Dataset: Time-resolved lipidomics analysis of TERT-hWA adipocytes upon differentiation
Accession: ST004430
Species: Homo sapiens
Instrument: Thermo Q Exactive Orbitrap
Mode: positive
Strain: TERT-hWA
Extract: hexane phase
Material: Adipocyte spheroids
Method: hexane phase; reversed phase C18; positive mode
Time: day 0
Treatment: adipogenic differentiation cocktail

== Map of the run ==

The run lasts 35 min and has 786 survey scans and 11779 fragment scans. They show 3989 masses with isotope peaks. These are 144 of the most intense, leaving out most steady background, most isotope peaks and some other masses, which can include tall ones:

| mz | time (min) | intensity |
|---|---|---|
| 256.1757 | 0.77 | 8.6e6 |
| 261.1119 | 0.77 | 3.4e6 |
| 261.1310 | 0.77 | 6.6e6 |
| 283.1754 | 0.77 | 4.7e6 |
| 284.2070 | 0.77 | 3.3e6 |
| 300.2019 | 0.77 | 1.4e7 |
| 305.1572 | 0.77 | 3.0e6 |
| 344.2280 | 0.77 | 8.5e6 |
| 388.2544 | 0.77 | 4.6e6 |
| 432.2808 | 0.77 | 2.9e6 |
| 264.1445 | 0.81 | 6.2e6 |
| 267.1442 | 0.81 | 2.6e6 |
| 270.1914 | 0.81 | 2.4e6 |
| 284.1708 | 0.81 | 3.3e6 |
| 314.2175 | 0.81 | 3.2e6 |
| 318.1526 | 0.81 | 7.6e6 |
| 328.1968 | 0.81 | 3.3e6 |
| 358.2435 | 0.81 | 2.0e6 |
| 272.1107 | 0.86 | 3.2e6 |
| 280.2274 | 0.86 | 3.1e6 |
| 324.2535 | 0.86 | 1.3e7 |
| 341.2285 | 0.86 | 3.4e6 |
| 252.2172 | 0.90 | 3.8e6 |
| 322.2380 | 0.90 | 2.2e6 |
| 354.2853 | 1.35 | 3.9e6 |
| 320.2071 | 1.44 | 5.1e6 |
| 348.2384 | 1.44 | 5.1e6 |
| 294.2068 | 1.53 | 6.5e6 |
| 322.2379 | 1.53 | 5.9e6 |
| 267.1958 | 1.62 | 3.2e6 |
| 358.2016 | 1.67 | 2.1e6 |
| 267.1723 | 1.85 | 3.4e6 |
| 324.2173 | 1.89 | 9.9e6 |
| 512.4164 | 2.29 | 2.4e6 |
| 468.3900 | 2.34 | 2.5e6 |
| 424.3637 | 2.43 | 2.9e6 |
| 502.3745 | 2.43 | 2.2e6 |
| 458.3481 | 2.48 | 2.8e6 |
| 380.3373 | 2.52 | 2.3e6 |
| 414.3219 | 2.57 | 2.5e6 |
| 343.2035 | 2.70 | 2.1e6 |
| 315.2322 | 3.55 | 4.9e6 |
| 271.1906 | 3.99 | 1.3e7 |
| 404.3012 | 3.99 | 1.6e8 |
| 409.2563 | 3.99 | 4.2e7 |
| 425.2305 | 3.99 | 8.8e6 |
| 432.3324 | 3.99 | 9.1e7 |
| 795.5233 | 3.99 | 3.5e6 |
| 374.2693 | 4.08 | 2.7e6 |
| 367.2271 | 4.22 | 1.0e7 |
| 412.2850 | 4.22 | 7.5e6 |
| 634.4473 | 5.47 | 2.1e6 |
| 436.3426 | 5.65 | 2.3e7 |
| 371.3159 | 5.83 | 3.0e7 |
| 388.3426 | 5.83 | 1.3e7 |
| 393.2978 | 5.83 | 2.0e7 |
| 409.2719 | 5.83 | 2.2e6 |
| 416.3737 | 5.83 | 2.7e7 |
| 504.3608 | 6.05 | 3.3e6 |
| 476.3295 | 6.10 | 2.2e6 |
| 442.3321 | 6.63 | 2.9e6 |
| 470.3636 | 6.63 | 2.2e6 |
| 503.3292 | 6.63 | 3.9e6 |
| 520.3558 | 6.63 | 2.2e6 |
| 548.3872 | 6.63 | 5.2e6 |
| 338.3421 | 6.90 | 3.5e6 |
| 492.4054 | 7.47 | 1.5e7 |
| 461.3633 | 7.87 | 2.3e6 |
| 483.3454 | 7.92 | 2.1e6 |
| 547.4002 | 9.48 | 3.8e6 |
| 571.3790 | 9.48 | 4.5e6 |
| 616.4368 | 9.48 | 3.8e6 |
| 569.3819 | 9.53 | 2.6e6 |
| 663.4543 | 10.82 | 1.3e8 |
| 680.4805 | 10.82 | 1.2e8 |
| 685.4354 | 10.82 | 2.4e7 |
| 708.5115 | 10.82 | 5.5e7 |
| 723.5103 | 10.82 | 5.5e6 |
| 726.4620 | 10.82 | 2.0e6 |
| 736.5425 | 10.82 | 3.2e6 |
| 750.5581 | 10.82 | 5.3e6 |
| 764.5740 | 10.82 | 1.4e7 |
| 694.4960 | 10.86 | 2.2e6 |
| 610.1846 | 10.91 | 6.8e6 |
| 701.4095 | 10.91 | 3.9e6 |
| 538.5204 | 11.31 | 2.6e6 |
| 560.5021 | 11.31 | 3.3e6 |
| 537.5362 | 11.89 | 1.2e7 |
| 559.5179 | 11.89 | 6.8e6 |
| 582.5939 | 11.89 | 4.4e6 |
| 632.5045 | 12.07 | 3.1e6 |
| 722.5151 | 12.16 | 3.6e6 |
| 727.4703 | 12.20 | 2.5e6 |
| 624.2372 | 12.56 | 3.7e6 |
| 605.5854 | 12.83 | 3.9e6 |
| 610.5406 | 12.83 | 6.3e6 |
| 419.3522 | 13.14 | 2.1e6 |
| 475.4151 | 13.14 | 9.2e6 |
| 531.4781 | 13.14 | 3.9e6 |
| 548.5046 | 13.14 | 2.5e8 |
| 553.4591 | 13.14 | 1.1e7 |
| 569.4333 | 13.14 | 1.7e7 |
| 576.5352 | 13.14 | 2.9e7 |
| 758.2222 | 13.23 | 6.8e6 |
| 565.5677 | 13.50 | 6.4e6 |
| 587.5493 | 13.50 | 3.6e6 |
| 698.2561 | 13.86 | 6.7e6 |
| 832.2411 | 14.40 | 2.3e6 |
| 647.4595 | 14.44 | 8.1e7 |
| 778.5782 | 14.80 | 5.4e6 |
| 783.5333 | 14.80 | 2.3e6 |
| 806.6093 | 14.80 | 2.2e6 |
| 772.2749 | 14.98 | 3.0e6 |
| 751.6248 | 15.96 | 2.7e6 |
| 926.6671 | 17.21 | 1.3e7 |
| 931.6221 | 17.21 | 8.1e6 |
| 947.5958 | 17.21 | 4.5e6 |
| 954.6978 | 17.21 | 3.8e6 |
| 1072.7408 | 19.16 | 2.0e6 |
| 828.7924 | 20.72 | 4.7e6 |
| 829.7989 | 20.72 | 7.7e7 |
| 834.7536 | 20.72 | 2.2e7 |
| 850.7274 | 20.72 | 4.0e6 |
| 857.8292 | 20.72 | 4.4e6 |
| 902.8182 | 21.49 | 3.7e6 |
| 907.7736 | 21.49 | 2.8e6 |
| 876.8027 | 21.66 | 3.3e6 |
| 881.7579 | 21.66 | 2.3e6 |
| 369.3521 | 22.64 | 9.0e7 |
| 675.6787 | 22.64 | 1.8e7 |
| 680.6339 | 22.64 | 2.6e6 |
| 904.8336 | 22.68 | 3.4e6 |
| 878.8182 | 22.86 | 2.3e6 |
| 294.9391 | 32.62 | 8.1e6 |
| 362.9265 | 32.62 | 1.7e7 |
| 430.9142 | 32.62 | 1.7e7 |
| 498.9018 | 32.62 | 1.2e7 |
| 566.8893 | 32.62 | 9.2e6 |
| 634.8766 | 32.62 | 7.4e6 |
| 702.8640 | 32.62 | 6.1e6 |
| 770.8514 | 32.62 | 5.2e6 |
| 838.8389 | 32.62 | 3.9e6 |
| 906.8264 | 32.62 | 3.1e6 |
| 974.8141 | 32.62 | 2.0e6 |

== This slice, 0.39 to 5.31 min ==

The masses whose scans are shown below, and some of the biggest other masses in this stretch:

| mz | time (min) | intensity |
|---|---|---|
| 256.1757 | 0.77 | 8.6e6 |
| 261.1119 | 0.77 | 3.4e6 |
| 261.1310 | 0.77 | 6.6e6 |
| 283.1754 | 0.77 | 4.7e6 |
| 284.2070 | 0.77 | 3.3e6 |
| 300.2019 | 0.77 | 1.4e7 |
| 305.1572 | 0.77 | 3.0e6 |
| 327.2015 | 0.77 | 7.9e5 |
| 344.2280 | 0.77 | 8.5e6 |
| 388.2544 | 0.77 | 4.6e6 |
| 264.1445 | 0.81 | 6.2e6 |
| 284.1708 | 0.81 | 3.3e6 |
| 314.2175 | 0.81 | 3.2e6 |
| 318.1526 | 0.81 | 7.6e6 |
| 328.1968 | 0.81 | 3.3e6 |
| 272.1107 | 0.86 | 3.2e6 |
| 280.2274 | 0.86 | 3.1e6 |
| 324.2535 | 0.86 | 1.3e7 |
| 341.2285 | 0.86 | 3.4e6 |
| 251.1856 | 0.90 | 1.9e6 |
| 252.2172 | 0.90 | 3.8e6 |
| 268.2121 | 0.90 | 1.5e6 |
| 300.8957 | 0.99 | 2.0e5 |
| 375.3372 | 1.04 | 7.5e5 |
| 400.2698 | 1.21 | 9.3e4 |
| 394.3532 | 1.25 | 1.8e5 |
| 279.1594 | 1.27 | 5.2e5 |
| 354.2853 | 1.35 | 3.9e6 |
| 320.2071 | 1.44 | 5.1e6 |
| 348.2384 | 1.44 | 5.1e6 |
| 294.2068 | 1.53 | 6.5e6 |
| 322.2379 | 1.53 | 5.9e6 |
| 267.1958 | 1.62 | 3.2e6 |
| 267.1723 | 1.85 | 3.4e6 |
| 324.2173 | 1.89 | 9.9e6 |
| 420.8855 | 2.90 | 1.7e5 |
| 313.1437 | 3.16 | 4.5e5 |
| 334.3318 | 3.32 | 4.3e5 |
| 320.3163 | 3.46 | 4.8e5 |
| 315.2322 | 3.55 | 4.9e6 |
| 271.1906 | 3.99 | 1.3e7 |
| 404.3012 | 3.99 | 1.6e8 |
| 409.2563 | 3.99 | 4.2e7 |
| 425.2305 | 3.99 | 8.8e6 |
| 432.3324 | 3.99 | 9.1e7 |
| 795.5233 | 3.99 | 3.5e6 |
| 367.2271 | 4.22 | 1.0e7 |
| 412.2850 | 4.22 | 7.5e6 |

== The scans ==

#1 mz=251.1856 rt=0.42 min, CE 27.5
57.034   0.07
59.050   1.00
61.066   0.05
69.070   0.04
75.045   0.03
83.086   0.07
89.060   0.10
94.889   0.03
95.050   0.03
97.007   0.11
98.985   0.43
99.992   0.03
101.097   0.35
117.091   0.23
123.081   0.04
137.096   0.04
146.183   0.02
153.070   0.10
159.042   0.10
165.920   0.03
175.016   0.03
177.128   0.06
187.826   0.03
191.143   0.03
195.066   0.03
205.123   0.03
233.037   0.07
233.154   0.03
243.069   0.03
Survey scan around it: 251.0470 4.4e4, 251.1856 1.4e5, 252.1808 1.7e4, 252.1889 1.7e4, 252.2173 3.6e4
Ion C12H27O5+, likely [M+H]+ of C12H26O5; structure open. Estimated probability 0.96. Likely class: Organooxygen compounds.
Possible structures for C12H26O5 [M+H]+ (probability): Tetrapropylene glycol, CC(O)COC(C)COC(C)COC(C)CO 31% | 1-[2-[2-(2-hydroxypropoxy)propoxy]propoxy]propan-2-ol, CC(O)COCC(C)OCC(C)OCC(C)O 6% | 3-[3-[3-(3-hydroxypropoxy)propoxy]propoxy]propan-1-ol, OCCCOCCCOCCCOCCCO 5% | CC(O)COC(C)COCC(C)OCC(C)O 3% | other 55%
Peak assignments: 57.034 = C3H5O+ | 59.050 = C3H7O+ | 61.066 = C3H9O+ | 83.086 = C6H11+ | 89.060 = C4H9O2+ | 101.097 = C6H13O+ | 117.091 = C6H13O2+

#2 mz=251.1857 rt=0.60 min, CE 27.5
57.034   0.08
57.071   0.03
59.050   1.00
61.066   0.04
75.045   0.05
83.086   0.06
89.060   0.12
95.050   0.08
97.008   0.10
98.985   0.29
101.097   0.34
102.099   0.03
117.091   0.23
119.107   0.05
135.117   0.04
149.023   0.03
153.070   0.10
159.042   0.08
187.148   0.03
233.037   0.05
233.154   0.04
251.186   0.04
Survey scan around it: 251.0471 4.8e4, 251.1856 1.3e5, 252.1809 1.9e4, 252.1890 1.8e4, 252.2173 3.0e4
Ion C12H27O5+, likely [M+H]+ of C12H26O5; structure open. Estimated probability 0.98. Likely class: Organooxygen compounds.
Possible structures for C12H26O5 [M+H]+ (probability): Tetrapropylene glycol, CC(O)COC(C)COC(C)COC(C)CO 31% | 1-[2-[2-(2-hydroxypropoxy)propoxy]propoxy]propan-2-ol, CC(O)COCC(C)OCC(C)OCC(C)O 6% | 3-[3-[3-(3-hydroxypropoxy)propoxy]propoxy]propan-1-ol, OCCCOCCCOCCCOCCCO 5% | CC(O)COC(C)COCC(C)OCC(C)O 3% | other 55%
Peak assignments: 57.034 = C3H5O+ | 59.050 = C3H7O+ | 75.045 = C3H7O2+ | 83.086 = C6H11+ | 89.060 = C4H9O2+ | 95.050 = C6H7O+ | 101.097 = C6H13O+ | 117.091 = C6H13O2+ | 119.107 = C6H15O2+ | 251.186 = C12H27O5+ precursor

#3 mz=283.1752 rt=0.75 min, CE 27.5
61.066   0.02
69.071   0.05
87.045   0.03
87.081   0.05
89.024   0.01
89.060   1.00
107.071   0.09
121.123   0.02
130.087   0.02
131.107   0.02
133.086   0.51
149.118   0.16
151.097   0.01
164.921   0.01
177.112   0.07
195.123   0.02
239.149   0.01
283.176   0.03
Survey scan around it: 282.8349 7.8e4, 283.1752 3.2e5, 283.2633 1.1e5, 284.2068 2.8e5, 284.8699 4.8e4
Hexaethylene glycol, C12H26O7, [M+H]+, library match (level 2). SMILES C(COCCOCCO)OCCOCCOCCO. Compound class: Organooxygen compounds.
Peak assignments: 87.045 = C4H7O2+ | 89.060 = C4H9O2+ (piece *CCOCCO) | 133.086 = C6H13O3+ (piece *CCOCCOCCO) | 151.097 = C6H15O4+ (piece *OCCOCCOCCO) | 177.112 = C8H17O4+ (piece *CCOCCOCCOCCO) | 195.123 = C8H19O5+ (piece *OCCOCCOCCOCCO) | 239.149 = C10H23O6+ (loss of C2H4O) | 283.176 = C12H27O7+ precursor

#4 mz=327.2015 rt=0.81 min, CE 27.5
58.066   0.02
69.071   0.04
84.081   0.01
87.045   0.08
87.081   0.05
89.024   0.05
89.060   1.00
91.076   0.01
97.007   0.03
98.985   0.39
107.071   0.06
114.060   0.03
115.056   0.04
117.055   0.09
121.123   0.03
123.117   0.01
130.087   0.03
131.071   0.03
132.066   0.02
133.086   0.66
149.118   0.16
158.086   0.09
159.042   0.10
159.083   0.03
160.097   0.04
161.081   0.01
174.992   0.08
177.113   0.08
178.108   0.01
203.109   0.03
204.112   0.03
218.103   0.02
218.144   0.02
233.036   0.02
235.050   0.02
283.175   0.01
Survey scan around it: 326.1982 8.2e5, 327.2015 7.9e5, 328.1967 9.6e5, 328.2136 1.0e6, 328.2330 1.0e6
[M+H]+ of C14H30O8: heptaethylene glycol, OCCOCCOCCOCCOCCOCCOCCO. Estimated probability 0.91. Likely class: Organooxygen compounds.
Possible structures for C14H30O8 [M+H]+ (probability): heptaethylene glycol, OCCOCCOCCOCCOCCOCCOCCO 91% | other 9%
Peak assignments: 87.045 = C4H7O2+ | 87.081 = C5H11O+ | 89.024 = C3H5O3+ | 89.060 = C4H9O2+ (piece *CCOCCO) | 107.071 = C4H11O3+ (piece *OCCOCCO) | 117.055 = C5H9O3+ | 133.086 = C6H13O3+ (piece *CCOCCOCCO) | 149.118 = C7H17O3+ | 177.113 = C8H17O4+ (piece *CCOCCOCCOCCO)

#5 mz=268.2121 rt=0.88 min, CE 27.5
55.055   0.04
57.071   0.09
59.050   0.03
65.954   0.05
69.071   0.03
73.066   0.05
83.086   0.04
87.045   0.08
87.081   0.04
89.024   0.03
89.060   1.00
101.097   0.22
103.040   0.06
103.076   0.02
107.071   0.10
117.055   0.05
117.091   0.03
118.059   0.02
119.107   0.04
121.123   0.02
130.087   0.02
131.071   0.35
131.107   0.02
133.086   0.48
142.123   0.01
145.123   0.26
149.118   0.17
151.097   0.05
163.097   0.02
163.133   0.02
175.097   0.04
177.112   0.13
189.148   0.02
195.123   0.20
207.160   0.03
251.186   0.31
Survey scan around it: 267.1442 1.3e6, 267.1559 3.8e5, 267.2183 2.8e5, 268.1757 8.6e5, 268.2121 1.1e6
This mass peaks at the same time as that of scan 1, and the two masses fit one molecule, C12H26O5, as [M+H]+ there and [M+NH4]+ here. Likely Tetraethyleneglycol monobutyl ether, CCCCOCCOCCOCCOCCO (C12H26O5, [M+NH4]+). Estimated probability 0.88. Likely class: Organooxygen compounds. The spectrum may be mixed.
Possible structures for C12H26O5 [M+NH4]+ (probability): Tetraethyleneglycol monobutyl ether, CCCCOCCOCCOCCOCCO 88% | other 12%
Peak assignments: 55.055 = C4H7+ | 57.071 = C4H9+ (piece *CCCC) | 73.066 = C4H9O+ (piece *OCCCC) | 83.086 = C6H11+ | 87.045 = C4H7O2+ | 89.060 = C4H9O2+ (piece *CCOCCO) | 101.097 = C6H13O+ (piece *CCOCCCC) | 103.040 = C4H7O3+ | 107.071 = C4H11O3+ (piece *OCCOCCO) | 117.055 = C5H9O3+ | 119.107 = C6H15O2+ (piece *OCCOCCCC) | 131.071 = C6H11O3+ | 133.086 = C6H13O3+ (piece *CCOCCOCCO) | 145.123 = C8H17O2+ (piece *CCOCCOCCCC) | 149.118 = C7H17O3+ | 151.097 = C6H15O4+ (piece *OCCOCCOCCO) | 195.123 = C8H19O5+ (piece *OCCOCCOCCOCCO) | 251.186 = C12H27O5+ (loss of NH3)

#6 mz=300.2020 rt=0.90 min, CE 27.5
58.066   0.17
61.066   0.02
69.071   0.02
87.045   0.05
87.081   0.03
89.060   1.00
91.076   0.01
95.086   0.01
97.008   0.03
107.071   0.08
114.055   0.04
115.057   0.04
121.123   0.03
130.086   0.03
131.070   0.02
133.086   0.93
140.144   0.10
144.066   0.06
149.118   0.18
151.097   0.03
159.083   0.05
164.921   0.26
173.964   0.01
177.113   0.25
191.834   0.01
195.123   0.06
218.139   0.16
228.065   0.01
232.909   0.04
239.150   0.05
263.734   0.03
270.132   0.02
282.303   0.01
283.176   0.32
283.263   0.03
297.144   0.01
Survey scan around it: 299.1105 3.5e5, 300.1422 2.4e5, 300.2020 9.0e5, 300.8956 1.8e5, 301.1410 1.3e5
Elutes with scan 3, and together they fit one molecule, C12H26O7, as [M+H]+ there and [M+NH4]+ here. [M+NH4]+ of C12H26O7: Hexaethylene glycol, OCCOCCOCCOCCOCCOCCO. Estimated probability 0.93. Likely class: Organooxygen compounds.
Possible structures for C12H26O7 [M+NH4]+ (probability): Hexaethylene glycol, OCCOCCOCCOCCOCCOCCO 93% | other 7%
Peak assignments: 87.045 = C4H7O2+ | 89.060 = C4H9O2+ (piece *CCOCCO) | 107.071 = C4H11O3+ (piece *OCCOCCO) | 133.086 = C6H13O3+ (piece *CCOCCOCCO) | 149.118 = C7H17O3+ | 195.123 = C8H19O5+ (piece *OCCOCCOCCOCCO) | 218.139 = C10H20NO4+ | 239.150 = C10H23O6+ (piece *OCCOCCOCCOCCOCCO) | 283.176 = C12H27O7+ (loss of NH3)

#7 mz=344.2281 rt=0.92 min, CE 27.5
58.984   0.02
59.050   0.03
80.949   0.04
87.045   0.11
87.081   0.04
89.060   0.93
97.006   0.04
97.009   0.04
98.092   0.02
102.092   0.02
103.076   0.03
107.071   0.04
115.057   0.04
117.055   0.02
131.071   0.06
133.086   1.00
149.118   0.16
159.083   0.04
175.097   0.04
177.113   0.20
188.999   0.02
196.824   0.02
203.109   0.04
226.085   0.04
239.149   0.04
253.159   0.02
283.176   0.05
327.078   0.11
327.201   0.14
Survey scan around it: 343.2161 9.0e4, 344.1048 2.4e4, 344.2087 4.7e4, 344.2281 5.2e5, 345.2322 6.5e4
Elutes with scan 4, and the two masses fit one molecule, C14H30O8, as [M+H]+ there and [M+NH4]+ here. [M+NH4]+ of C14H30O8: heptaethylene glycol, OCCOCCOCCOCCOCCOCCOCCO. Estimated probability 0.92. Likely class: Organooxygen compounds.
Possible structures for C14H30O8 [M+NH4]+ (probability): heptaethylene glycol, OCCOCCOCCOCCOCCOCCOCCO 92% | other 8%
Peak assignments: 87.045 = C4H7O2+ | 89.060 = C4H9O2+ (piece *CCOCCO) | 131.071 = C6H11O3+ | 133.086 = C6H13O3+ (piece *CCOCCOCCO) | 149.118 = C7H17O3+ | 177.113 = C8H17O4+ (piece *CCOCCOCCOCCO) | 283.176 = C12H27O7+ (piece *OCCOCCOCCOCCOCCOCCO) | 327.201 = C14H31O8+ (loss of NH3)

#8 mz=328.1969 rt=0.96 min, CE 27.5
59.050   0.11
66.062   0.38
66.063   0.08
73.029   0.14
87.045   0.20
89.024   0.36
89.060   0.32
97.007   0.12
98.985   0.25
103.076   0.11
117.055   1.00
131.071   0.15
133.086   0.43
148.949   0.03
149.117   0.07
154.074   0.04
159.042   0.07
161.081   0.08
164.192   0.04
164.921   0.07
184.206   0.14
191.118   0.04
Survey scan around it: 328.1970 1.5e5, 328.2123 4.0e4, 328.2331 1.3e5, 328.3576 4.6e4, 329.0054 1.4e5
Ion C13H30NO8+, likely [M+NH4]+ of C13H26O8; structure open. Estimated probability 0.93. Likely class: Carboxylic acids and derivatives.
Possible structures for C13H26O8 [M+NH4]+ (probability): O=COCCOCCOCCOCCOCCOCCO 33% | CCOC(=O)OCCOCCOCCOCCOCCO (in silico) 6% | COC(=O)COCCOCCOCCOCCOCCO 4% | other 57%
Peak assignments: 59.050 = C3H7O+ | 73.029 = C3H5O2+ | 87.045 = C4H7O2+ | 89.024 = C3H5O3+ | 89.060 = C4H9O2+ | 103.076 = C5H11O2+ | 117.055 = C5H9O3+ | 131.071 = C6H11O3+ | 133.086 = C6H13O3+ | 149.117 = C7H17O3+ | 161.081 = C7H13O4+

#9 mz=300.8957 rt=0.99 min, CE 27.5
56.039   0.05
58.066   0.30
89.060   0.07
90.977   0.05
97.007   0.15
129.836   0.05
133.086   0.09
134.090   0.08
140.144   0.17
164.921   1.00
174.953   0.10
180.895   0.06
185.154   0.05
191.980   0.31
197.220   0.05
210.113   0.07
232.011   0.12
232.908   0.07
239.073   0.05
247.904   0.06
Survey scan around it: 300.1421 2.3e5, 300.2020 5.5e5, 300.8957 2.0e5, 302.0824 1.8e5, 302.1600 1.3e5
Fragments with one fitting formula: 89.060 C4H9O2+. The spectrum may be mixed.

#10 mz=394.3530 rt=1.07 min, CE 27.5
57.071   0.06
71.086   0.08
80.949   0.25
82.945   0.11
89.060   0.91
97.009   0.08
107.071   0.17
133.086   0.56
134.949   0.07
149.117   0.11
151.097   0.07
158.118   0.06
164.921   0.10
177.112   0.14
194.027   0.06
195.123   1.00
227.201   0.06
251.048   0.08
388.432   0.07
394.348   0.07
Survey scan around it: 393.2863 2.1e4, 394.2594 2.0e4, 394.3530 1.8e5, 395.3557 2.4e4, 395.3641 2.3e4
Ion C21H48NO5+, likely [M+NH4]+ of C21H44O5; structure open. Estimated probability 0.91. Likely class: Organooxygen compounds.
Peak assignments: 57.071 = C4H9+ | 71.086 = C5H11+ | 107.071 = C4H11O3+ | 149.117 = C7H17O3+ | 151.097 = C6H15O4+ | 158.118 = C8H16NO2+ | 195.123 = C8H19O5+

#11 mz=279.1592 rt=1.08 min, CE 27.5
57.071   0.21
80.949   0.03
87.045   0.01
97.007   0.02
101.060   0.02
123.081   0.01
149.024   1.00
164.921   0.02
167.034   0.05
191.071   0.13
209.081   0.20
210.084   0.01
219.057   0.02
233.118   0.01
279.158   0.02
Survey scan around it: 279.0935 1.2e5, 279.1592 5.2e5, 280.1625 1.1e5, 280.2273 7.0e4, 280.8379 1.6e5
Ion C16H23O4+, likely [M+H]+ of C16H22O4; structure open. Estimated probability 0.96. Likely class: Benzene and substituted derivatives.
Possible structures for C16H22O4 [M+H]+ (probability): 2-O-pentan-2-yl 1-O-propyl benzene-1,2-dicarboxylate, CCCOC(=O)c1ccccc1C(=O)OC(C)CCC 6% | Dibutyl phthalate, CCCCOC(=O)c1ccccc1C(=O)OCCCC 4% | Diisobutyl phthalate, CC(C)COC(=O)c1ccccc1C(=O)OCC(C)C 3% | other 87%
Peak assignments: 57.071 = C4H9+ | 149.024 = C8H5O3+ | 167.034 = C8H7O4+ | 191.071 = C11H11O3+ (loss of C5H12O) | 209.081 = C11H13O4+ (loss of C5H10) | 279.158 = C16H23O4+ precursor

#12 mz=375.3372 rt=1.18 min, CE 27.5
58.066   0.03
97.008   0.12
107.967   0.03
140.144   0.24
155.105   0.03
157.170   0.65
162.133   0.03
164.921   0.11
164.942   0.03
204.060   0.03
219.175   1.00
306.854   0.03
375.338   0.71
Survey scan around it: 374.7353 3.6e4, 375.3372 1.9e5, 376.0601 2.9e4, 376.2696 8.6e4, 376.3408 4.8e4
Ion C24H43N2O+, likely [M+H]+ of C24H42N2O; structure open. Estimated probability 0.98. Likely class: Benzene and substituted derivatives.
Possible structures for C24H42N2O [M+H]+ (probability): CC1(C)CC(NCc2cc(C(C)(C)C)c(O)c(C(C)(C)C)c2)CC(C)(C)N1 48% | CC1(C)CC(NCc2cc(C(C)(C)C)cc(C(C)(C)C)c2O)CC(C)(C)N1 11% | other 41%
Peak assignments: 140.144 = C9H18N+ | 157.170 = C9H21N2+ | 219.175 = C15H23O+ | 375.338 = C24H43N2O+ precursor

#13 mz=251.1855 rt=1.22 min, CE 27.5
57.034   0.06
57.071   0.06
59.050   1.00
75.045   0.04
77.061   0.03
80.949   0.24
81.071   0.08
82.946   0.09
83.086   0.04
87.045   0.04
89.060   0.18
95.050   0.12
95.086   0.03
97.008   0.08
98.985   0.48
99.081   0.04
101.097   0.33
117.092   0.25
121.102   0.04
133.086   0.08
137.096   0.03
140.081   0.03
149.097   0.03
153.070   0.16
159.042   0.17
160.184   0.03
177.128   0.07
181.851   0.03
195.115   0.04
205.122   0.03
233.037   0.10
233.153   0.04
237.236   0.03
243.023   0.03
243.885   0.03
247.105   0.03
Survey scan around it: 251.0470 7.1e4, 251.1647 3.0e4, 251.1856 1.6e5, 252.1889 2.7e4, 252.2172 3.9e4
This mass peaks at the same time as that of scan 5, and the two masses fit one molecule, C12H26O5, as [M+NH4]+ there and [M+H]+ here. So this ion is probably C12H27O5+.
Possible structures for C12H26O5 [M+H]+ (probability): Tetrapropylene glycol, CC(O)COC(C)COC(C)COC(C)CO 31% | 1-[2-[2-(2-hydroxypropoxy)propoxy]propoxy]propan-2-ol, CC(O)COCC(C)OCC(C)OCC(C)O 6% | 3-[3-[3-(3-hydroxypropoxy)propoxy]propoxy]propan-1-ol, OCCCOCCCOCCCOCCCO 5% | CC(O)COC(C)COCC(C)OCC(C)O 3% | other 55%
Peak assignments: 57.034 = C3H5O+ | 57.071 = C4H9+ | 59.050 = C3H7O+ | 75.045 = C3H7O2+ | 81.071 = C6H9+ | 83.086 = C6H11+ | 87.045 = C4H7O2+ | 89.060 = C4H9O2+ | 95.050 = C6H7O+ | 99.081 = C6H11O+ | 101.097 = C6H13O+ | 117.092 = C6H13O2+ | 133.086 = C6H13O3+

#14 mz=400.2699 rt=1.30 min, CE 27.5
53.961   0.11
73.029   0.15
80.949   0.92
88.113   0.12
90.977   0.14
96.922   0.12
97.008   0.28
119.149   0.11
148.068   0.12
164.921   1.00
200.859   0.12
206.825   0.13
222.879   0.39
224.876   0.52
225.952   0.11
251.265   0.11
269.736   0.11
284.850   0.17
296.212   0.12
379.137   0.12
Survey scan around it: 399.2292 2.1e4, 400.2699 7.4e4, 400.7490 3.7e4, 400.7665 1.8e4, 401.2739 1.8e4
Fragments with one fitting formula: 88.113 C5H14N+, 73.029 C3H5O2+. The spectrum may be mixed.

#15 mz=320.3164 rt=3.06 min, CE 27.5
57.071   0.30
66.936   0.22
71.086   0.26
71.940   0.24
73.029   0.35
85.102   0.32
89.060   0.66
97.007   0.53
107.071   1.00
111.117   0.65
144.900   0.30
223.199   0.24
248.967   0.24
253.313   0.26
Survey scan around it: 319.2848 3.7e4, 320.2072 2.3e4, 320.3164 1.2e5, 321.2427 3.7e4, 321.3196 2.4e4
Best ion formula, uncertain: C18H42NO3+. Estimated probability 0.58.
Possible structures for C18H38O3 [M+NH4]+ (probability): 2-(2-tetradecoxyethoxy)ethanol, CCCCCCCCCCCCCCOCCOCCO 22% | other 78%
Peak assignments: 57.071 = C4H9+ | 71.086 = C5H11+ | 73.029 = C3H5O2+ | 85.102 = C6H13+ | 107.071 = C4H11O3+ | 111.117 = C8H15+

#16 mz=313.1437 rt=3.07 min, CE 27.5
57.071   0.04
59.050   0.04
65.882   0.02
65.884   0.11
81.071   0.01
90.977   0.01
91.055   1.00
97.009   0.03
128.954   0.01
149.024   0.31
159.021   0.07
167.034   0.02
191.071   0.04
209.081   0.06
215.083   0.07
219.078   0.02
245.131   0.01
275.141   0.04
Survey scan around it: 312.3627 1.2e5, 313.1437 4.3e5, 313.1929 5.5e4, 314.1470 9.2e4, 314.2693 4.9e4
Likely Benzyl butyl phthalate, CCCCOC(=O)c1ccccc1C(=O)OCc1ccccc1 or a close isomer (C19H20O4, [M+H]+). Estimated probability 0.83. Likely class: Benzene and substituted derivatives.
Peak assignments: 59.050 = C3H7O+ | 91.055 = C7H7+ | 149.024 = C8H5O3+ | 209.081 = C11H13O4+

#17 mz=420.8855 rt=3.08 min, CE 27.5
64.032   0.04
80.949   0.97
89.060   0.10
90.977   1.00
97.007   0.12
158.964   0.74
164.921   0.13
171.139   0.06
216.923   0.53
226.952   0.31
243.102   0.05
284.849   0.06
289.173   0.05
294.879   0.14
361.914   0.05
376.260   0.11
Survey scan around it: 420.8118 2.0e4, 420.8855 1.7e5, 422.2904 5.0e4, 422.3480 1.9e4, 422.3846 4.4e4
Likely inorganic or metal-containing ion. Estimated probability 0.80.

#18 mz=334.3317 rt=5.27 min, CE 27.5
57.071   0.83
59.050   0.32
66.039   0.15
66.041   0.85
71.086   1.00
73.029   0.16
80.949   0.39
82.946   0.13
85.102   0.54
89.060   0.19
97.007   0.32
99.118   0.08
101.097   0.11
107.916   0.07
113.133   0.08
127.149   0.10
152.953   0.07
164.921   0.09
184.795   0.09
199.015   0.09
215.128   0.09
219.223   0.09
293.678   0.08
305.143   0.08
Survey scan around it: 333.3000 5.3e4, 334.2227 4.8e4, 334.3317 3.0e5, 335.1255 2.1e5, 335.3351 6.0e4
Composition C19H44NO3+; not identified further. Another ion of the same compound would help confirm this. Estimated probability 0.97.
Peak assignments: 57.071 = C4H9+ | 59.050 = C3H7O+ | 71.086 = C5H11+ | 73.029 = C3H5O2+ | 85.102 = C6H13+ | 99.118 = C7H15+ | 101.097 = C6H13O+ | 113.133 = C8H17+ | 127.149 = C9H19+

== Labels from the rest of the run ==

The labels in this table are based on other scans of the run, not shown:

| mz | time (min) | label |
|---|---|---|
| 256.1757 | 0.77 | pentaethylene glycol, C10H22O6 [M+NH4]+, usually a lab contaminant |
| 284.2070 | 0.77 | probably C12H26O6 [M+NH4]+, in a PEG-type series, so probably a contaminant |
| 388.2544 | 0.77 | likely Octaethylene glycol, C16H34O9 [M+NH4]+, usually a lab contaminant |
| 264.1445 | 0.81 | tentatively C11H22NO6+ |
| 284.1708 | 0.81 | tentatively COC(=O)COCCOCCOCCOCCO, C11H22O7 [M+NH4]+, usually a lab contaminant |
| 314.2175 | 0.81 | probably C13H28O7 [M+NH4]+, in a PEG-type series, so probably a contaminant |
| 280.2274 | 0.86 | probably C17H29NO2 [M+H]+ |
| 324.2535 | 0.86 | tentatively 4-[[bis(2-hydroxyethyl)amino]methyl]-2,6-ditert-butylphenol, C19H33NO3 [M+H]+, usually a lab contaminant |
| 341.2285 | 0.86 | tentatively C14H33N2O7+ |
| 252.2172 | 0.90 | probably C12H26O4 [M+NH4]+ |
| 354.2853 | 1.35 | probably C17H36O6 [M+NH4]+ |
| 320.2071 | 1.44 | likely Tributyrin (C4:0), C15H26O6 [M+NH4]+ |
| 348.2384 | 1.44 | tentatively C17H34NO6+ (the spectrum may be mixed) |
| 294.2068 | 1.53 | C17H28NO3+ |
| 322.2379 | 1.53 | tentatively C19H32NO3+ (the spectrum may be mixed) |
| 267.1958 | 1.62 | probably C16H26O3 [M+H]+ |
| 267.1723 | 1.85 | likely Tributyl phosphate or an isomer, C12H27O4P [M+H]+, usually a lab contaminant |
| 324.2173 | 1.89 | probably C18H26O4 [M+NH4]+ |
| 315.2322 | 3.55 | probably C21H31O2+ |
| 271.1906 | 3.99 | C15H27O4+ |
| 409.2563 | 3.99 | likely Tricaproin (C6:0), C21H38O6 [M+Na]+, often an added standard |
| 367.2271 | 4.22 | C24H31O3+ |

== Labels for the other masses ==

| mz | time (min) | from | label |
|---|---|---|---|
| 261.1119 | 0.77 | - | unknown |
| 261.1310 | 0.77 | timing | probably [M+Na]+ of the molecule that gives 256.1757 (pentaethylene glycol), usually a lab contaminant |
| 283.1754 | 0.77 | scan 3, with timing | probably [M+H]+ of the molecule that gives 300.2019 (Hexaethylene glycol), usually a lab contaminant |
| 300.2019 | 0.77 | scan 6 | Hexaethylene glycol, C12H26O7 [M+NH4]+, usually a lab contaminant |
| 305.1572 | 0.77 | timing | probably [M+Na]+ of the molecule that gives 300.2019 (Hexaethylene glycol), usually a lab contaminant |
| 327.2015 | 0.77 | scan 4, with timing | probably [M+H]+ of the molecule that gives 344.2280 (heptaethylene glycol), usually a lab contaminant |
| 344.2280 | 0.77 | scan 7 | heptaethylene glycol, C14H30O8 [M+NH4]+, usually a lab contaminant |
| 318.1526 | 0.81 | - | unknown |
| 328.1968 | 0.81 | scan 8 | probably C13H26O8 [M+NH4]+, in a PEG-type series, so probably a contaminant |
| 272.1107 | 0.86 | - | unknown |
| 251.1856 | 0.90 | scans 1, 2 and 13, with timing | probably [M+H]+ of the molecule that gives 268.2121 (likely Tetraethyleneglycol monobutyl ether), usually a lab contaminant |
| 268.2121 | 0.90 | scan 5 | likely Tetraethyleneglycol monobutyl ether, C12H26O5 [M+NH4]+ (the spectrum may be mixed), usually a lab contaminant |
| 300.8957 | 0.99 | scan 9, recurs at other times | unknown (perhaps background, or a peak's tail) |
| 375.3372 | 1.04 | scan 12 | probably C24H42N2O [M+H]+ |
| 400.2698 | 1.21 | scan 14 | unknown |
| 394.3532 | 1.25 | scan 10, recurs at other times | probably C21H44O5 [M+NH4]+ (perhaps background, or a peak's tail) |
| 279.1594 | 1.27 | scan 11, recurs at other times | probably C16H22O4 [M+H]+ (perhaps background, or a peak's tail) |
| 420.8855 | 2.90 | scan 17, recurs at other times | probably an inorganic or metal-containing ion (perhaps background, or a peak's tail) |
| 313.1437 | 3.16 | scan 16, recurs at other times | likely Benzyl butyl phthalate or an isomer, C19H20O4 [M+H]+, usually a lab contaminant (perhaps background, or a peak's tail) |
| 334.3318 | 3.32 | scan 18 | probably C19H44NO3+ |
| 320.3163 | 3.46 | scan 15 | tentatively C18H42NO3+ |
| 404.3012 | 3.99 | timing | probably [M+NH4]+ of the molecule that gives 409.2563 (likely Tricaproin (C6:0)), often an added standard |
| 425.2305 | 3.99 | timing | probably [M+K]+ of the molecule that gives 409.2563 (likely Tricaproin (C6:0)), often an added standard |
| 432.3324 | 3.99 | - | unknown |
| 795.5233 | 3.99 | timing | probably [2M+Na]+ of the molecule that gives 409.2563 (likely Tricaproin (C6:0)), often an added standard |
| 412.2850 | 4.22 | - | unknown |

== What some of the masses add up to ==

- At 0.77 min, 3 masses probably come from one molecule, Hexaethylene glycol (C12H26O7), usually a lab contaminant: 300.2019 [M+NH4]+, 283.1754 [M+H]+ and 305.1572 [M+Na]+.
- At 0.77 min, 2 masses probably come from one molecule, heptaethylene glycol (C14H30O8), usually a lab contaminant: 344.2280 [M+NH4]+ and 327.2015 [M+H]+.
- At 0.77 min, 2 masses probably come from one molecule, pentaethylene glycol (C10H22O6), usually a lab contaminant: 256.1757 [M+NH4]+ and 261.1310 [M+Na]+.
- At 0.90 min, 2 masses probably come from one molecule, likely Tetraethyleneglycol monobutyl ether (C12H26O5), usually a lab contaminant: 268.2121 [M+NH4]+ and 251.1856 [M+H]+.
- At 3.99 min, 4 masses probably come from one molecule, likely Tricaproin (C6:0) (C21H38O6), often an added standard: 409.2563 [M+Na]+, 404.3012 [M+NH4]+, 425.2305 [M+K]+ and 795.5233 [2M+Na]+.